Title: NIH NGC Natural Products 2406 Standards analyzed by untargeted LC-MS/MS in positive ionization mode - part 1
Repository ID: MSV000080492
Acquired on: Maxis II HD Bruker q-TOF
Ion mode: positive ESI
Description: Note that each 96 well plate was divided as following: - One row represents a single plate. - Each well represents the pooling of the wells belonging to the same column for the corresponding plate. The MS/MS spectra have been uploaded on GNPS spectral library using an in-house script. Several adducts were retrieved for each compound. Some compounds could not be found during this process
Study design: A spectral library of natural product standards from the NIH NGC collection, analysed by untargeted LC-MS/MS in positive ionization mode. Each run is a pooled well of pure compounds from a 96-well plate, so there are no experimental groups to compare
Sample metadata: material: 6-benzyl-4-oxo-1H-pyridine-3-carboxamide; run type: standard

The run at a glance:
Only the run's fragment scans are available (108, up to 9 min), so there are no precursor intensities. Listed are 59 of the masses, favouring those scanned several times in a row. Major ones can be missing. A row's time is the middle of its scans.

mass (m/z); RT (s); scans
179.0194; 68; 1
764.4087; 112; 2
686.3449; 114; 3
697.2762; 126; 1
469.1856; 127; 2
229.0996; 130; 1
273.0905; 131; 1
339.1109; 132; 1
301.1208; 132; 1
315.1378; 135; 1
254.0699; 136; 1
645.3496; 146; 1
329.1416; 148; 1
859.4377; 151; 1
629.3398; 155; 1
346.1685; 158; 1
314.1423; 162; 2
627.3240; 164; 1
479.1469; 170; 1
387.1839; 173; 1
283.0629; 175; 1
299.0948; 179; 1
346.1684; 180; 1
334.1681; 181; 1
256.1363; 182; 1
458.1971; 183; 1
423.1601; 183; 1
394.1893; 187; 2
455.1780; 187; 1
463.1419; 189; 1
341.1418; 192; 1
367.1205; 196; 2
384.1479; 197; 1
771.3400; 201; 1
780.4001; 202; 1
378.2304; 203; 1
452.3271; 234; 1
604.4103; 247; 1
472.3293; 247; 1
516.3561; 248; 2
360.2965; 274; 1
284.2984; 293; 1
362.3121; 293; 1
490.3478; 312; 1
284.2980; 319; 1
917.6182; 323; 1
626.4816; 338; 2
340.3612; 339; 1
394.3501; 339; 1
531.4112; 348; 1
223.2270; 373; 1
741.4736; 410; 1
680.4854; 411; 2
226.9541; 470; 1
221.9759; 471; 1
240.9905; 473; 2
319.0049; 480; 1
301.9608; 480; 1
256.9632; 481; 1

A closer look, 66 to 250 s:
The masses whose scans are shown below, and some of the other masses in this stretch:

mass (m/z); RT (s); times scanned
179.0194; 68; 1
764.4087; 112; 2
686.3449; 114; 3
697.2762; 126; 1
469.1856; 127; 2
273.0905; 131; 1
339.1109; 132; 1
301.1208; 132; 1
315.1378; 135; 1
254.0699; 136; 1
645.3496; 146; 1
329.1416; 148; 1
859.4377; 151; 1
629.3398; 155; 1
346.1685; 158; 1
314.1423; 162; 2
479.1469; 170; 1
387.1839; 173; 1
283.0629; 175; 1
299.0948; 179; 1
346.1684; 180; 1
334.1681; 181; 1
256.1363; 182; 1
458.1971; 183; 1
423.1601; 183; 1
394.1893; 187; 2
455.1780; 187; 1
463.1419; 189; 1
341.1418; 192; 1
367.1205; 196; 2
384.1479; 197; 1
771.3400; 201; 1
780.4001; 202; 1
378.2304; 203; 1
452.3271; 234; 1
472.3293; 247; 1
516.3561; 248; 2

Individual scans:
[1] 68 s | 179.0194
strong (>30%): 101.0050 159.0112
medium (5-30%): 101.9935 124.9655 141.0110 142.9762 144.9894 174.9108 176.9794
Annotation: Ion formula probably C4H12NaO2S2+.
Fragment ions:
- 101.0050 = C2H6NaOS+ loss of C2H6OS

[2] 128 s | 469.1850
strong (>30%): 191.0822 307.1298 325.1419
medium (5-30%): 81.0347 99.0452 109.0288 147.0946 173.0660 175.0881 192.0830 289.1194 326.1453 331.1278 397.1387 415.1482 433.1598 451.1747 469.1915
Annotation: Ion formula probably C21H29N2O10+. A better scan would help confirm this.
Fragment ions:
- 451.1747 = C21H27N2O9+ loss of H2O
- 433.1598 = C21H25N2O8+ loss of 2 H2O
- 415.1482 = C21H23N2O7+ loss of 3 H2O
- 397.1387 = C21H21N2O6+
- 331.1278 = C17H19N2O5+
- 307.1298 = C15H19N2O5+
- 289.1194 = C15H17N2O4+
- 191.0822 = C10H11N2O2+
- 175.0881 = C10H11N2O+
- 109.0288 = C6H5O2+
- 99.0452 = C5H7O2+
- 81.0347 = C5H5O+

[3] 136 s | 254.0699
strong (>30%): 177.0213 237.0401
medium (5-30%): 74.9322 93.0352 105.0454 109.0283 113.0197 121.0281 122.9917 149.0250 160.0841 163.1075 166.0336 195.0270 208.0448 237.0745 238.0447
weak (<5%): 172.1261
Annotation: Ion formula probably C11H12NO6+.
Fragment ions:
- 237.0401 = C11H9O6+ loss of NH3
- 195.0270 = C9H7O5+ loss of C2H5NO
- 166.0336 = C4H8NO6+ loss of C7H4
- 149.0250 = C8H5O3+
- 121.0281 = C7H5O2+
- 109.0283 = C6H5O2+
- 93.0352 = C6H5O+

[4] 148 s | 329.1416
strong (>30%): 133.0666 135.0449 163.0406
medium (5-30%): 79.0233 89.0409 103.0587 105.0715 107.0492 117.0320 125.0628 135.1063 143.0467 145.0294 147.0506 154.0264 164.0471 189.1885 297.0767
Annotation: Ion formula probably C19H21O5+.
Fragment ions:
- 163.0406 = C9H7O3+
- 145.0294 = C9H5O2+
- 135.0449 = C8H7O2+
- 133.0666 = C9H9O+
- 117.0320 = C8H5O+
- 107.0492 = C7H7O+
- 105.0715 = C8H9+

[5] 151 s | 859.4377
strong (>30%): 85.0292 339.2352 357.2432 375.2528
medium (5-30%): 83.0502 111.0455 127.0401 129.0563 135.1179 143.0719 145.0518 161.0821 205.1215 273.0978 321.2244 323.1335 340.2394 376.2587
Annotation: Tentatively Thevetin B, COC1C(O)C(OC2CCC3(C)C(CCC4C3CCC3(C)C(C5=CC(=O)OC5)CCC43O)C2)OC(C)C1OC1OC(COC2OC(CO)C(O)C(O)C2O)C(O)C(O)C1O or a related isomer (C42H66O18, [M+H]+). Class: Steroids and steroid derivatives.
Fragment ions:
- 375.2528 = C23H35O4+
- 357.2432 = C23H33O3+
- 323.1335 = C13H23O9+
- 273.0978 = C12H17O7+
- 205.1215 = C13H17O2+
- 161.0821 = C7H13O4+
- 143.0719 = C7H11O3+
- 135.1179 = C10H15+
- 129.0563 = C6H9O3+
- 127.0401 = C6H7O3+
- 111.0455 = C6H7O2+
- 85.0292 = C4H5O2+
- 83.0502 = C5H7O+

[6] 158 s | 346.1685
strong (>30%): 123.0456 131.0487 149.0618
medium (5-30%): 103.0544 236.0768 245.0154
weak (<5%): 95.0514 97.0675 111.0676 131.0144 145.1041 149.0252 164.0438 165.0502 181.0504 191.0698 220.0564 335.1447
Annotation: Ion formula probably C19H24NO5+.
Fragment ions:
- 131.0487 = C9H7O+
- 123.0456 = C7H7O2+
- 103.0544 = C8H7+

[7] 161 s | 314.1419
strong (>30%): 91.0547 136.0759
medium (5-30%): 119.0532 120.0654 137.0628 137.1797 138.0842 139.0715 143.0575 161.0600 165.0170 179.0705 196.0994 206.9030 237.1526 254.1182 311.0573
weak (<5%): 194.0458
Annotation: Ion formula probably C18H20NO4+.
Ranked candidates for C18H19NO4 [M+H]+:
- COC(=O)C(Cc1ccc(O)cc1)NC(=O)Cc1ccccc1, p=0.21
- O=C(CCc1ccccc1)NC(Cc1ccc(O)cc1)C(=O)O, p=0.05
- other, p=0.74
Fragment ions:
- 254.1182 = C16H16NO2+ loss of C2H4O2
- 194.0458 = C9H8NO4+
- 179.0705 = C10H11O3+
- 165.0170 = C8H5O4+
- 161.0600 = C10H9O2+
- 136.0759 = C8H10NO+
- 120.0654 = C4H10NO3+
- 91.0547 = C7H7+

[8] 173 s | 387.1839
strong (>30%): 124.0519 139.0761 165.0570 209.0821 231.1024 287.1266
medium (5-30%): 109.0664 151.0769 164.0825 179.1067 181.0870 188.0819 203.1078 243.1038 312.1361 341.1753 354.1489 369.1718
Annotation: Ion formula probably C22H27O6+. A better scan would help confirm this.
Ranked candidates for C22H26O6 [M+H]+:
- COc1ccc(C(=O)C2COC(c3ccc(OC)c(OC)c3)C2C)cc1OC, p=0.08
- 1,4-bis(3,4-dimethoxyphenyl)-2,3-dimethylbutane-1,4-dione, COc1ccc(C(=O)C(C)C(C)C(=O)c2ccc(OC)c(OC)c2)cc1OC, p=0.05
- other, p=0.87
Fragment ions:
- 369.1718 = C22H25O5+ loss of H2O
- 341.1753 = C21H25O4+ loss of CH2O2
- 287.1266 = C17H19O4+
- 243.1038 = C15H15O3+
- 231.1024 = C14H15O3+
- 209.0821 = C11H13O4+
- 203.1078 = C13H15O2+
- 181.0870 = C10H13O3+
- 179.1067 = C11H15O2+
- 151.0769 = C9H11O2+
- 139.0761 = C8H11O2+
- 109.0664 = C7H9O+

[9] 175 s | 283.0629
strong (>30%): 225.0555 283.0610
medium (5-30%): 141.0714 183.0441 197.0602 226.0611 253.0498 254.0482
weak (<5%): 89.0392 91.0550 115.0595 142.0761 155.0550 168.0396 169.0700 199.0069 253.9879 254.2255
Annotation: Likely Pseudobaptigenin, O=c1c(-c2ccc3c(c2)OCO3)coc2cc(O)ccc12 or a close isomer (C16H10O5, [M+H]+). Class: Isoflavonoids.
Ranked candidates for C16H10O5 [M+H]+:
- Pseudobaptigenin, O=c1c(-c2ccc3c(c2)OCO3)coc2cc(O)ccc12, p=0.34
- Oc1ccc2c(c1)-c1oc3cc4c(cc3c1CO2)OCO4, p=0.03
- other, p=0.63
Fragment ions:
- 283.0610 = precursor
- 253.0498 = C15H9O4+ loss of CH2O
- 225.0555 = C14H9O3+ loss of C2H2O2
- 197.0602 = C13H9O2+ loss of C3H2O3
- 183.0441 = C12H7O2+
- 89.0392 = C7H5+

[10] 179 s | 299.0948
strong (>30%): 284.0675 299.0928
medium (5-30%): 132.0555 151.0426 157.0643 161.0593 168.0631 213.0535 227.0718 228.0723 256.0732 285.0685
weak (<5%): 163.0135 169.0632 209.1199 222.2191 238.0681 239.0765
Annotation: Ion formula probably C17H15O5+. A better scan would help confirm this.
Fragment ions:
- 299.0928 = precursor
- 227.0718 = C14H11O3+ loss of C3H4O2
- 213.0535 = C13H9O3+ loss of C4H6O2
- 169.0632 = C12H9O+
- 161.0593 = C10H9O2+
- 157.0643 = C11H9O+

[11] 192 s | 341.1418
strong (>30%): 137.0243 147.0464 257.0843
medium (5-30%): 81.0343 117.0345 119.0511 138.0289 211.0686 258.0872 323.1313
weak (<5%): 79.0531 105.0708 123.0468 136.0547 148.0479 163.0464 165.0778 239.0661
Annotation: Ion formula probably C20H21O5+. A better scan would help confirm this. Some main peaks are unassigned, so the spectrum may be mixed.

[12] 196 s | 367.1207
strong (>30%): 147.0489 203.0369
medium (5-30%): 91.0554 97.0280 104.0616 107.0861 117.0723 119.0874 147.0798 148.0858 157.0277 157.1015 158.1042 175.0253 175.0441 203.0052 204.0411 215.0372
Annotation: Ion formula probably C21H19O6+. Some main peaks are unassigned, so the spectrum may be mixed.

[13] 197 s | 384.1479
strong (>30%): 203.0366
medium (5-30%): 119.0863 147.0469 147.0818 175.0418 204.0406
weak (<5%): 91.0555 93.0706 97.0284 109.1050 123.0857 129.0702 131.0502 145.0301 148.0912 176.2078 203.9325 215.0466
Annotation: Ion formula probably C21H22NO6+.
Fragment ions:
- 147.0818 = C10H11O+
- 131.0502 = C9H7O+
- 119.0863 = C9H11+
- 93.0706 = C7H9+

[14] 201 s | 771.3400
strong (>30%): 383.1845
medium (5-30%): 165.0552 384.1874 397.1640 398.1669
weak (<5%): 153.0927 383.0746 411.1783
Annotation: Ion formula probably C42H52NaO12+. A better scan would help confirm this.
Fragment ions:
- 165.0552 = C9H9O3+

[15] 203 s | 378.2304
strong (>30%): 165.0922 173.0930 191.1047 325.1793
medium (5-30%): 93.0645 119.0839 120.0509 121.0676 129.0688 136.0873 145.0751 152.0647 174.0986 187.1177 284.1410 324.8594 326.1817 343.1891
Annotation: Ion formula probably C21H32NO5+.
Fragment ions:
- 343.1891 = C21H27O4+ loss of H2O + NH3
- 325.1793 = C21H25O3+ loss of 2 H2O + NH3
- 191.1047 = C12H15O2+
- 165.0922 = C10H13O2+
- 129.0688 = C10H9+
- 119.0839 = C9H11+

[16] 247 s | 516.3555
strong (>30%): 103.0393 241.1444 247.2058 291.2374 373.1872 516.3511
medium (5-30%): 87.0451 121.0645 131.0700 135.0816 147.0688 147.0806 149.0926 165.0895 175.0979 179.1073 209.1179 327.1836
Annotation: Composition C27H50NO8+; not identified further. A better scan would help confirm this.
Fragment ions:
- 516.3511 = precursor
- 373.1872 = C18H29O8+
- 327.1836 = C17H27O6+
- 247.2058 = C17H27O+
- 241.1444 = C13H21O4+
- 209.1179 = C12H17O3+
- 179.1073 = C11H15O2+
- 175.0979 = C8H15O4+
- 165.0895 = C10H13O2+
- 147.0806 = C10H11O+
- 135.0816 = C9H11O+
- 131.0700 = C6H11O3+
- 121.0645 = C8H9O+
- 103.0393 = C4H7O3+
- 87.0451 = C4H7O2+

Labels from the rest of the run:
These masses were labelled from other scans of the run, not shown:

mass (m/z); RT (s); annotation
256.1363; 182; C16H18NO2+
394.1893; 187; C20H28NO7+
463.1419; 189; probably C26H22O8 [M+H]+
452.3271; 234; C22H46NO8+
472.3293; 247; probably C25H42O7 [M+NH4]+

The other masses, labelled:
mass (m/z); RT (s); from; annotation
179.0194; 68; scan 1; tentatively C4H12NaO2S2+
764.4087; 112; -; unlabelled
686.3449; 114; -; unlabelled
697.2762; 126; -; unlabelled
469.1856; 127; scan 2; tentatively C21H29N2O10+
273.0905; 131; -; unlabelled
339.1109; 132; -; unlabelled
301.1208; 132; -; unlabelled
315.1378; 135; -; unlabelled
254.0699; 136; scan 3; tentatively C11H12NO6+
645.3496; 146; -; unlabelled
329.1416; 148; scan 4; tentatively C19H21O5+
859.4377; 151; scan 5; tentatively Thevetin B or an isomer, C42H66O18 [M+H]+
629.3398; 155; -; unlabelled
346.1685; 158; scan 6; tentatively C19H24NO5+
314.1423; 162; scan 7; tentatively C18H20NO4+
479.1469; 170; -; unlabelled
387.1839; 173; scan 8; tentatively C22H27O6+
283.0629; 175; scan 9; likely Pseudobaptigenin or an isomer, C16H10O5 [M+H]+
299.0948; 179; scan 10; tentatively C17H15O5+
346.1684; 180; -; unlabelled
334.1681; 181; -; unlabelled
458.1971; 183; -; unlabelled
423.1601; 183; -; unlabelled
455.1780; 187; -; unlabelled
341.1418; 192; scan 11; tentatively C20H21O5+ (the spectrum may be mixed)
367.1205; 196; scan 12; tentatively C21H19O6+ (the spectrum may be mixed)
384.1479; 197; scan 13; tentatively C21H22NO6+
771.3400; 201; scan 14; tentatively C42H52NaO12+
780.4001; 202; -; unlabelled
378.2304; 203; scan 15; tentatively C21H32NO5+
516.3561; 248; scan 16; probably C27H50NO8+